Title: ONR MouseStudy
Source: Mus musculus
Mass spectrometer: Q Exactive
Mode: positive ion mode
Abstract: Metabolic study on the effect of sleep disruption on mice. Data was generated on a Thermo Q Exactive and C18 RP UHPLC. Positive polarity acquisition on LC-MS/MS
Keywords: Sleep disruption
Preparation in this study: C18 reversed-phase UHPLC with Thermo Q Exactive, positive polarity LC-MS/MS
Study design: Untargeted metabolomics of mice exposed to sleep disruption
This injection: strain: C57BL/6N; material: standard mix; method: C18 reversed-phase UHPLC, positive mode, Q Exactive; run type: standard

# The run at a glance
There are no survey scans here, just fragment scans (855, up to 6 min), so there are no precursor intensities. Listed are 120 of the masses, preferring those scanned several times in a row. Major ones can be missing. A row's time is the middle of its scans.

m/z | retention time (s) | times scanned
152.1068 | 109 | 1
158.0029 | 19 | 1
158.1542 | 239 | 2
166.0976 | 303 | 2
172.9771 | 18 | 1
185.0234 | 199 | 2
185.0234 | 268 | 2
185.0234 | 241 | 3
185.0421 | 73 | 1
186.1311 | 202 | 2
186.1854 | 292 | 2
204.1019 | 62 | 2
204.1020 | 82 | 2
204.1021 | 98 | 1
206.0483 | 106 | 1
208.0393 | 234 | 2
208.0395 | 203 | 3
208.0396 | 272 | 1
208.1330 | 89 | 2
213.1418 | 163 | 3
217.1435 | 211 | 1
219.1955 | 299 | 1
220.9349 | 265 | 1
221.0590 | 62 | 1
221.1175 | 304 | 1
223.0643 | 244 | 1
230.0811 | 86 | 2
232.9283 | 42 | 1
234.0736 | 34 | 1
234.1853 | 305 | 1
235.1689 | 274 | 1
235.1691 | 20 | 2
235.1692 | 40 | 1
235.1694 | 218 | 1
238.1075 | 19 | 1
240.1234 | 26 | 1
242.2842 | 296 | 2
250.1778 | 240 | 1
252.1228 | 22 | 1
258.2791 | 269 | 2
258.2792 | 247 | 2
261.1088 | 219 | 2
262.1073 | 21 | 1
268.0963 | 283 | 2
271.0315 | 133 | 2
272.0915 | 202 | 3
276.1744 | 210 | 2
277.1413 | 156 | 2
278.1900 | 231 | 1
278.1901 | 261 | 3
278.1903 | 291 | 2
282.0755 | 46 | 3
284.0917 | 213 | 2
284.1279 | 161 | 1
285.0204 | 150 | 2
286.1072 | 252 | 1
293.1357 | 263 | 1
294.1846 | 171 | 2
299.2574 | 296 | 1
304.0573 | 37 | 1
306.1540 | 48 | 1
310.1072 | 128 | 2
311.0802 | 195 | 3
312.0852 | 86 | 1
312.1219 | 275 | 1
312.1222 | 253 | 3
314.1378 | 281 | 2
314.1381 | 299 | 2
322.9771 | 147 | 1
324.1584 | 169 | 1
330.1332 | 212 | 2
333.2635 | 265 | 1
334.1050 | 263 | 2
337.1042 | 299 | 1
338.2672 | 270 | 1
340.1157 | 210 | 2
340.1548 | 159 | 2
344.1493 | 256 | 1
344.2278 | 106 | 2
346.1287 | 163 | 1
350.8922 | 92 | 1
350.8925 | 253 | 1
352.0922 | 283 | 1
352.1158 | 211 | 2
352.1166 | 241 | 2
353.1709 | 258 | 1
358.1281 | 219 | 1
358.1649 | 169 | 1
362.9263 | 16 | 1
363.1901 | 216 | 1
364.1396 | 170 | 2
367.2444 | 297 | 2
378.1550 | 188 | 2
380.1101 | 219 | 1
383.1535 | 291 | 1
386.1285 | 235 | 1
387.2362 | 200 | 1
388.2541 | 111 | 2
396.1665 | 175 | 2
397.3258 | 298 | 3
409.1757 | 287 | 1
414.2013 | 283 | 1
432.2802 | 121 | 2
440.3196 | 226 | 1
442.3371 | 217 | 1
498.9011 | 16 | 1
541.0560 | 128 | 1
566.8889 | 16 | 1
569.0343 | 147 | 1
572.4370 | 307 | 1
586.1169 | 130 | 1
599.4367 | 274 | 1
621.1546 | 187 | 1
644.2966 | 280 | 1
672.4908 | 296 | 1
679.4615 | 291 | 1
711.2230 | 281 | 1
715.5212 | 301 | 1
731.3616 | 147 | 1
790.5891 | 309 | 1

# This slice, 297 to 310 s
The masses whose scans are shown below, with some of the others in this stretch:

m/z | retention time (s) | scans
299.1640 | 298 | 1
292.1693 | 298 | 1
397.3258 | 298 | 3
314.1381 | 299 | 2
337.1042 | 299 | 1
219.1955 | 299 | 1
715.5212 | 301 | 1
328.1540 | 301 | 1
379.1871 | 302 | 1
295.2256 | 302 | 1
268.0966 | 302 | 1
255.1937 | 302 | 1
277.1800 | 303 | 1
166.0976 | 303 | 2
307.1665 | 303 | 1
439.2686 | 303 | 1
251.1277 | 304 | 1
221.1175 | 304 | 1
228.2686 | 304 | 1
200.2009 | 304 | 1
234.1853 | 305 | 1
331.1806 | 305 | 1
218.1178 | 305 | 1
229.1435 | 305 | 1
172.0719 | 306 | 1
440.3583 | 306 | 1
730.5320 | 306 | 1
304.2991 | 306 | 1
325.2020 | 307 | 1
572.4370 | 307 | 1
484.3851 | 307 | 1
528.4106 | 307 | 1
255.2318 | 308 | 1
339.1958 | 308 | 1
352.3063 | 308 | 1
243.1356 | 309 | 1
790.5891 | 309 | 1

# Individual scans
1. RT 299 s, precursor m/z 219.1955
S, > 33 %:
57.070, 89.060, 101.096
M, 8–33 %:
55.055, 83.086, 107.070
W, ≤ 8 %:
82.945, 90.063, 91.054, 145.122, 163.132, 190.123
Tentatively 1-[2-(2-butoxyethoxy)ethoxy]butane, CCCCOCCOCCOCCCC (C12H26O3, [M+H]+). Class: Organooxygen compounds.
Candidates for C12H26O3 [M+H]+, with the chance of each:
1-[2-(2-butoxyethoxy)ethoxy]butane, CCCCOCCOCCOCCCC (0.70)
none of these (0.30)
Peak assignments:
55.055 = C4H7+
57.070 = C4H9+ (C8H18O3 lost)
83.086 = C6H11+
101.096 = C6H13O+ (C6H14O2 lost)
107.070 = C4H11O3+ (C8H16 lost)
145.122 = C8H17O2+ (C4H10O lost)

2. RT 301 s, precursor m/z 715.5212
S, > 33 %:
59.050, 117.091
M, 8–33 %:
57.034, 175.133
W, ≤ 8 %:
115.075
[M+H]+ of C36H74O13, probably PPG (12), CC(O)COC(C)COC(C)COC(C)COC(C)COC(C)COC(C)COC(C)COC(C)COC(C)COC(C)COC(C)CO.
Candidates for C36H74O13 [M+H]+, with the chance of each:
PPG (12), CC(O)COC(C)COC(C)COC(C)COC(C)COC(C)COC(C)COC(C)COC(C)COC(C)COC(C)COC(C)CO (0.88)
none of these (0.12)
Peak assignments:
57.034 = C3H5O+
59.050 = C3H7O+
115.075 = C6H11O2+
117.091 = C6H13O2+
175.133 = C9H19O3+

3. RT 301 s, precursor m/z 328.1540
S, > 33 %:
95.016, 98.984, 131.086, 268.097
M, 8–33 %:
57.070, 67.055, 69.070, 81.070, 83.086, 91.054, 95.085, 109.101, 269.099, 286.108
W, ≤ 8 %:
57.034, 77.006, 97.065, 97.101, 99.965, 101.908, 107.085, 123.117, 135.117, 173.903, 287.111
Ion C19H22NO4+, likely [M+H]+ of C19H21NO4; structure open.
Peak assignments:
57.034 = C3H5O+
57.070 = C4H9+
67.055 = C5H7+
69.070 = C5H9+
81.070 = C6H9+
83.086 = C6H11+
91.054 = C7H7+
95.085 = C7H11+
97.065 = C6H9O+
97.101 = C7H13+
107.085 = C8H11+
109.101 = C8H13+
123.117 = C9H15+
131.086 = C10H11+ (C9H11NO4 lost)
135.117 = C10H15+ (C9H7NO4 lost)
268.097 = C16H14NO3+ (C3H8O lost)
286.108 = C16H16NO4+ (C3H6 lost)

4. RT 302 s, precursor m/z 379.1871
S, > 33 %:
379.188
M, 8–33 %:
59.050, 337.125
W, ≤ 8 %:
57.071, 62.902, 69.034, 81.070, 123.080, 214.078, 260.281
Tentative composition C22H28NaO4+. A better scan would help confirm this.
Peak assignments:
57.071 = C4H9+
59.050 = C3H7O+
69.034 = C4H5O+
81.070 = C6H9+
123.080 = C8H11O+
379.188 = precursor

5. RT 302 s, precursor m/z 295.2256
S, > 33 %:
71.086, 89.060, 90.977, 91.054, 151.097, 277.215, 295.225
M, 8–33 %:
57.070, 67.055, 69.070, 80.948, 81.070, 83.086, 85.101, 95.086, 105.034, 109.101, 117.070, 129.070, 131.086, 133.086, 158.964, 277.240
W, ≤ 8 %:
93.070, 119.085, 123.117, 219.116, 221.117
Ion C18H31O3+, likely [M+H]+ of C18H30O3; structure open.
Peak assignments:
57.070 = C4H9+
67.055 = C5H7+
69.070 = C5H9+
71.086 = C5H11+
81.070 = C6H9+
83.086 = C6H11+
85.101 = C6H13+
91.054 = C7H7+
93.070 = C7H9+
95.086 = C7H11+
105.034 = C7H5O+
109.101 = C8H13+ (C10H18O3 lost)
117.070 = C9H9+
119.085 = C9H11+ (C9H20O3 lost)
123.117 = C9H15+ (C9H16O3 lost)
129.070 = C10H9+
131.086 = C10H11+
277.215 = C18H29O2+ (H2O lost)
295.225 = precursor

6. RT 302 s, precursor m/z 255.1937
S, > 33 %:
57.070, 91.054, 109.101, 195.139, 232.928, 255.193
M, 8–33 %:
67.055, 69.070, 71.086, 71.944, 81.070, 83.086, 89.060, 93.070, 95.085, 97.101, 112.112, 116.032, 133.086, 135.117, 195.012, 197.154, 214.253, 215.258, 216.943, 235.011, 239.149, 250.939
Small ions: 135.117 C10H15+, 133.086 C6H13O3+, 109.101 C8H13+, 97.101 C7H13+, 95.085 C7H11+, 93.070 C7H9+, 89.060 C4H9O2+, 83.086 C6H11+, 71.086 C5H11+, 57.070 C4H9+. Formula: undetermined. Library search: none.

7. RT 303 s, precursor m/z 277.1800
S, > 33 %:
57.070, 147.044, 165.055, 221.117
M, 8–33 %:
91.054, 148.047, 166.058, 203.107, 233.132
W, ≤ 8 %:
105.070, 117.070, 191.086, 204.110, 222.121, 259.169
[M+H]+ of C17H24O3, probably 3,5-Di-tert-butyl-4-hydroxycinnamic acid, (E)-, CC(C)(C)c1cc(C=CC(=O)O)cc(C(C)(C)C)c1O. Class: Cinnamic acids and derivatives.
Candidates for C17H24O3 [M+H]+, with the chance of each:
3,5-Di-tert-butyl-4-hydroxycinnamic acid, (E)-, CC(C)(C)c1cc(C=CC(=O)O)cc(C(C)(C)C)c1O (0.71)
6,8-ditert-butyl-2-hydroxy-2,3-dihydrochromen-4-one, CC(C)(C)c1cc2c(c(C(C)(C)C)c1)OC(O)CC2=O (0.04)
none of these (0.25)
Peak assignments:
57.070 = C4H9+ (piece *C(C)(C)C)
91.054 = C7H7+ benzyl/tropylium
105.070 = C8H9+ (C9H16O3 lost)
117.070 = C9H9+ (C8H16O3 lost)
147.044 = C9H7O2+ coumaroyl acylium
165.055 = C9H9O3+ (C8H16 lost)
203.107 = C13H15O2+ (C4H10O lost)
221.117 = C13H17O3+ (piece *c1cc(C=CC(=O)O)cc(C(C)(C)C)c1O)
259.169 = C17H23O2+ (H2O lost)

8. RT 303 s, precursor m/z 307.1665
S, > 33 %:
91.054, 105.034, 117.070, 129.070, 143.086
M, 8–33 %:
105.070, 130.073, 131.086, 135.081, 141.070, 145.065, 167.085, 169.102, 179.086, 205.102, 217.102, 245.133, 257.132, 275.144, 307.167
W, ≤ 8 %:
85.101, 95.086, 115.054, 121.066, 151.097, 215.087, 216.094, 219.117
Composition C19H24NaO2+; not identified further. This ion alone may not settle the call.
Peak assignments:
85.101 = C6H13+
91.054 = C7H7+
95.086 = C7H11+
105.034 = C7H5O+
105.070 = C8H9+
115.054 = C9H7+ (C10H17NaO2 lost)
117.070 = C9H9+ (C10H15NaO2 lost)
121.066 = C8H9O+ (C11H15NaO lost)
129.070 = C10H9+ (C9H15NaO2 lost)
131.086 = C10H11+ (C9H13NaO2 lost)
135.081 = C9H11O+ (C10H13NaO lost)
141.070 = C11H9+ (C8H15NaO2 lost)
143.086 = C11H11+ (C8H13NaO2 lost)
145.065 = C10H9O+ (C9H15NaO lost)
167.085 = C13H11+ (C6H13NaO2 lost)
169.102 = C13H13+ (C6H11NaO2 lost)
179.086 = C14H11+
205.102 = C16H13+
219.117 = C17H15+
307.167 = precursor

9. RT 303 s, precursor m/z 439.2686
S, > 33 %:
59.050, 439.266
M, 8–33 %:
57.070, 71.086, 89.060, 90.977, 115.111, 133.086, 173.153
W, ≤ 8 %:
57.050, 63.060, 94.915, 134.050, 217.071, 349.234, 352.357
Tentative formulas, best first: C24H39O7+, score 0.81. If right, neutral C24H38O7, [M+H]+. Assuming C24H39O7+: peaks explained: 217.071 C9H13O6+, 173.153 C10H21O2+, 115.111 C7H15O+, 71.086 C5H11+, 59.050 C3H7O+, 57.070 C4H9+. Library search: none.

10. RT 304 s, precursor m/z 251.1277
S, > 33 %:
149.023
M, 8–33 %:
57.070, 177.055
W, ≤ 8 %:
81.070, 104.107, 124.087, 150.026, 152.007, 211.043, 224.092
Ion C14H19O4+, likely [M+H]+ of C14H18O4; structure open. Class: Benzene and substituted derivatives.
Candidates for C14H18O4 [M+H]+, with the chance of each:
2-O-butyl 1-O-ethyl benzene-1,2-dicarboxylate, CCCCOC(=O)c1ccccc1C(=O)OCC (0.07)
1-O-ethyl 2-O-(2-methylpropyl) benzene-1,2-dicarboxylate, CCOC(=O)c1ccccc1C(=O)OCC(C)C (0.04)
none of these (0.89)
Peak assignments:
57.070 = C4H9+ (C10H10O4 lost)
81.070 = C6H9+ (C8H10O4 lost)
149.023 = C8H5O3+ (C6H14O lost)
177.055 = C10H9O3+ (C4H10O lost)

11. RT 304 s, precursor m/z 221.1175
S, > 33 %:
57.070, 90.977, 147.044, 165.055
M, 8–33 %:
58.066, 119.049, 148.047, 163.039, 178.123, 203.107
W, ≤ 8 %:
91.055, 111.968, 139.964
Ion C13H17O3+, likely [M+H]+ of C13H16O3; structure open. Class: Cinnamic acids and derivatives.
Candidates for C13H16O3 [M+H]+, with the chance of each:
3-(4-butoxyphenyl)prop-2-enoic acid, CCCCOc1ccc(C=CC(=O)O)cc1 (0.09)
3-[4-(2-methylpropoxy)phenyl]prop-2-enoic acid, CC(C)COc1ccc(C=CC(=O)O)cc1 (0.07)
3-(3-tert-butyl-4-hydroxyphenyl)prop-2-enoic acid, CC(C)(C)c1cc(C=CC(=O)O)ccc1O (0.03)
none of these (0.81)
Peak assignments:
57.070 = C4H9+ (C9H8O3 lost)
119.049 = C8H7O+ (C5H10O2 lost)
147.044 = C9H7O2+ (C4H10O lost)
163.039 = C9H7O3+ (C4H10 lost)
165.055 = C9H9O3+ (C4H8 lost)
203.107 = C13H15O2+ (H2O lost)

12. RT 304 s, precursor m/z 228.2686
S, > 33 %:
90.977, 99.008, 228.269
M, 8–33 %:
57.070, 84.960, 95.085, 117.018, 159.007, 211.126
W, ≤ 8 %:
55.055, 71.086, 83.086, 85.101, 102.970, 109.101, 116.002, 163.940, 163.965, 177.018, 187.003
Tentative composition C15H34N+.

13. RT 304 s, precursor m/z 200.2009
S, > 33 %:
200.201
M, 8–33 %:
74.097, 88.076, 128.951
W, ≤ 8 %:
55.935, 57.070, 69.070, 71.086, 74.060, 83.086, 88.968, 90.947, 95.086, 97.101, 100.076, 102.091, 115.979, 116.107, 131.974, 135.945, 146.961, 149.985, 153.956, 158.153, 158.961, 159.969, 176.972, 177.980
[M+H]+ of C12H25NO; a weak lead is Dodecanamide, CCCCCCCCCCCC(N)=O or something close to it.
Peak assignments:
57.070 = C4H9+ (C8H17NO lost)
69.070 = C5H9+ (C7H17NO lost)
71.086 = C5H11+ (C7H15NO lost)
74.060 = C3H8NO+ (C9H18 lost)
74.097 = C4H12N+ (C8H14O lost)
83.086 = C6H11+ (C6H15NO lost)
88.076 = C4H10NO+ (C8H16 lost)
95.086 = C7H11+
97.101 = C7H13+ (C5H13NO lost)
100.076 = C5H10NO+ (C7H16 lost)
102.091 = C5H12NO+ (C7H14 lost)
116.107 = C6H14NO+ (C6H12 lost)
158.153 = C9H20NO+ (C3H6 lost)
200.201 = precursor

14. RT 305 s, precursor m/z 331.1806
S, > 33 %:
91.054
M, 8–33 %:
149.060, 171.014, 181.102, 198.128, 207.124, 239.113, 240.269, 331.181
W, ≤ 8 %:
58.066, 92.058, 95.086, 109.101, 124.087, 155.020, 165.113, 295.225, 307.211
Small ions: 124.087 C6H10N3+, 109.101 C8H13+, 91.054 C7H7+, 58.066 C3H8N+. Formula: undetermined. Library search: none.

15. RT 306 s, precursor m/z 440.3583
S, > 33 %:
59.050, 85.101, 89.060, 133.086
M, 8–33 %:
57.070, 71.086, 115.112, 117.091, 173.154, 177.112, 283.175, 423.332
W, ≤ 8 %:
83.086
Ion C22H50NO7+, likely [M+NH4]+ of C22H46O7; structure open. Class: Organooxygen compounds.
Candidates for C22H46O7 [M+NH4]+, with the chance of each:
CCCCCCCCCCOCCOCCOCCOCCOCCOCCO (0.44)
CC(C)CCCCCCCOCCOCCOCCOCCOCCOCCO (0.07)
none of these (0.49)
Peak assignments:
57.070 = C4H9+
59.050 = C3H7O+
71.086 = C5H11+
83.086 = C6H11+
85.101 = C6H13+
89.060 = C4H9O2+
115.112 = C7H15O+
117.091 = C6H13O2+
133.086 = C6H13O3+
173.154 = C10H21O2+
177.112 = C8H17O4+
283.175 = C12H27O7+ (C10H23N lost)
423.332 = C22H47O7+ (NH3 lost)

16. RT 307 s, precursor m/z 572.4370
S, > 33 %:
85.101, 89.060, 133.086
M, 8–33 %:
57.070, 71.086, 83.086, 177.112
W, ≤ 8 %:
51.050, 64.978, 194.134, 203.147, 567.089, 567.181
[M+NH4]+ of C28H58O10; a weak lead is CCCCCCCCCCOCCOCCOCCOCCOCCOCCOCCOCCOCCO or something close to it. Class: Organooxygen compounds.
Peak assignments:
57.070 = C4H9+
71.086 = C5H11+
83.086 = C6H11+
85.101 = C6H13+
89.060 = C4H9O2+
133.086 = C6H13O3+
177.112 = C8H17O4+

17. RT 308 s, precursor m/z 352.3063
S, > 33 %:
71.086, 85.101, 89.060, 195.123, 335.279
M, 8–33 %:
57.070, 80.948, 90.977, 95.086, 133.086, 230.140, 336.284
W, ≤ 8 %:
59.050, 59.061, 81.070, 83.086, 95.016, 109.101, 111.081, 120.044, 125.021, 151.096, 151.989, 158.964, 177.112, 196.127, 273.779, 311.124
Ion C18H42NO5+, likely [M+NH4]+ of C18H38O5; structure open. Class: Organooxygen compounds.
Candidates for C18H38O5 [M+NH4]+, with the chance of each:
2-[2-[2-(2-decoxyethoxy)ethoxy]ethoxy]ethanol, CCCCCCCCCCOCCOCCOCCOCCO (0.12)
2-[2-[2-[2-(8-methylnonoxy)ethoxy]ethoxy]ethoxy]ethanol, CC(C)CCCCCCCOCCOCCOCCOCCO (0.08)
2-[2-[2-[2-(5-methylnonoxy)ethoxy]ethoxy]ethoxy]ethanol, CCCCC(C)CCCCOCCOCCOCCOCCO (0.06)
none of these (0.74)
Peak assignments:
57.070 = C4H9+
59.050 = C3H7O+
71.086 = C5H11+
81.070 = C6H9+
83.086 = C6H11+
85.101 = C6H13+
95.086 = C7H11+
109.101 = C8H13+
111.081 = C7H11O+
151.096 = C6H15O4+
195.123 = C8H19O5+ (C10H23N lost)
335.279 = C18H39O5+ (NH3 lost)

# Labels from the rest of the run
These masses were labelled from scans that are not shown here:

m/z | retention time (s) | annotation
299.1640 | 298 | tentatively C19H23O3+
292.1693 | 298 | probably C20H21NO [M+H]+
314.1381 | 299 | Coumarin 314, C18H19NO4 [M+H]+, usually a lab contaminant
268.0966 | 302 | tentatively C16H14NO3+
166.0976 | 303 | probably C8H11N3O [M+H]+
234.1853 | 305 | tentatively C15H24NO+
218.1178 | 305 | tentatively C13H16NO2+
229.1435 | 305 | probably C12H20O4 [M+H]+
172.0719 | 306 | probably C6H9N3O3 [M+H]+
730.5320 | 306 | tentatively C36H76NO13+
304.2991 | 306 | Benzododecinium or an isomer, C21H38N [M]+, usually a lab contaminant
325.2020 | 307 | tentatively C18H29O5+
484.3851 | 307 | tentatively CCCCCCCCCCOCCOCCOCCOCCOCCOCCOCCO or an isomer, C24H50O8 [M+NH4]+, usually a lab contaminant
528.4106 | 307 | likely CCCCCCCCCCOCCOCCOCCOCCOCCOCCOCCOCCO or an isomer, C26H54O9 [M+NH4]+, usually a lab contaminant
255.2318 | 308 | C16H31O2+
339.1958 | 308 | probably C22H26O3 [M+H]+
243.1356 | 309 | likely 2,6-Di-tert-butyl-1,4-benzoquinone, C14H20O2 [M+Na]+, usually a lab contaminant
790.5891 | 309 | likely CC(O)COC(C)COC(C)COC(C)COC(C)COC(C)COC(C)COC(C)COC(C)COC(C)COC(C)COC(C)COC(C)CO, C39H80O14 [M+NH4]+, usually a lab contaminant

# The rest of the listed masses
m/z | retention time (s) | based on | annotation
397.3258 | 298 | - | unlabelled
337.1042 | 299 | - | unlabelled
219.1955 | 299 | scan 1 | tentatively 1-[2-(2-butoxyethoxy)ethoxy]butane, C12H26O3 [M+H]+, usually a lab contaminant
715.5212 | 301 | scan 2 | likely PPG (12), C36H74O13 [M+H]+, usually a lab contaminant
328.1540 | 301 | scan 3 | probably C19H21NO4 [M+H]+
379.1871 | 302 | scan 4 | tentatively C22H28NaO4+
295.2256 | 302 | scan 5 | probably C18H30O3 [M+H]+
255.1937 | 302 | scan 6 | unlabelled
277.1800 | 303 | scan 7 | likely 3,5-Di-tert-butyl-4-hydroxycinnamic acid, (E)-, C17H24O3 [M+H]+, usually a lab contaminant
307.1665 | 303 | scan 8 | probably C19H24NaO2+
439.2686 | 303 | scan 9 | unlabelled
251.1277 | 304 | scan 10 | probably C14H18O4 [M+H]+
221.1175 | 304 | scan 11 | probably C13H16O3 [M+H]+
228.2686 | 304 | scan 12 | tentatively C15H34N+
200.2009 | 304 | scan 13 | tentatively Dodecanamide or an isomer, C12H25NO [M+H]+, usually a lab contaminant
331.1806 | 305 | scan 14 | unlabelled
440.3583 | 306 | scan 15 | probably C22H46O7 [M+NH4]+
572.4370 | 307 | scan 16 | tentatively CCCCCCCCCCOCCOCCOCCOCCOCCOCCOCCOCCOCCO or an isomer, C28H58O10 [M+NH4]+, usually a lab contaminant
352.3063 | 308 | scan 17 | probably C18H38O5 [M+NH4]+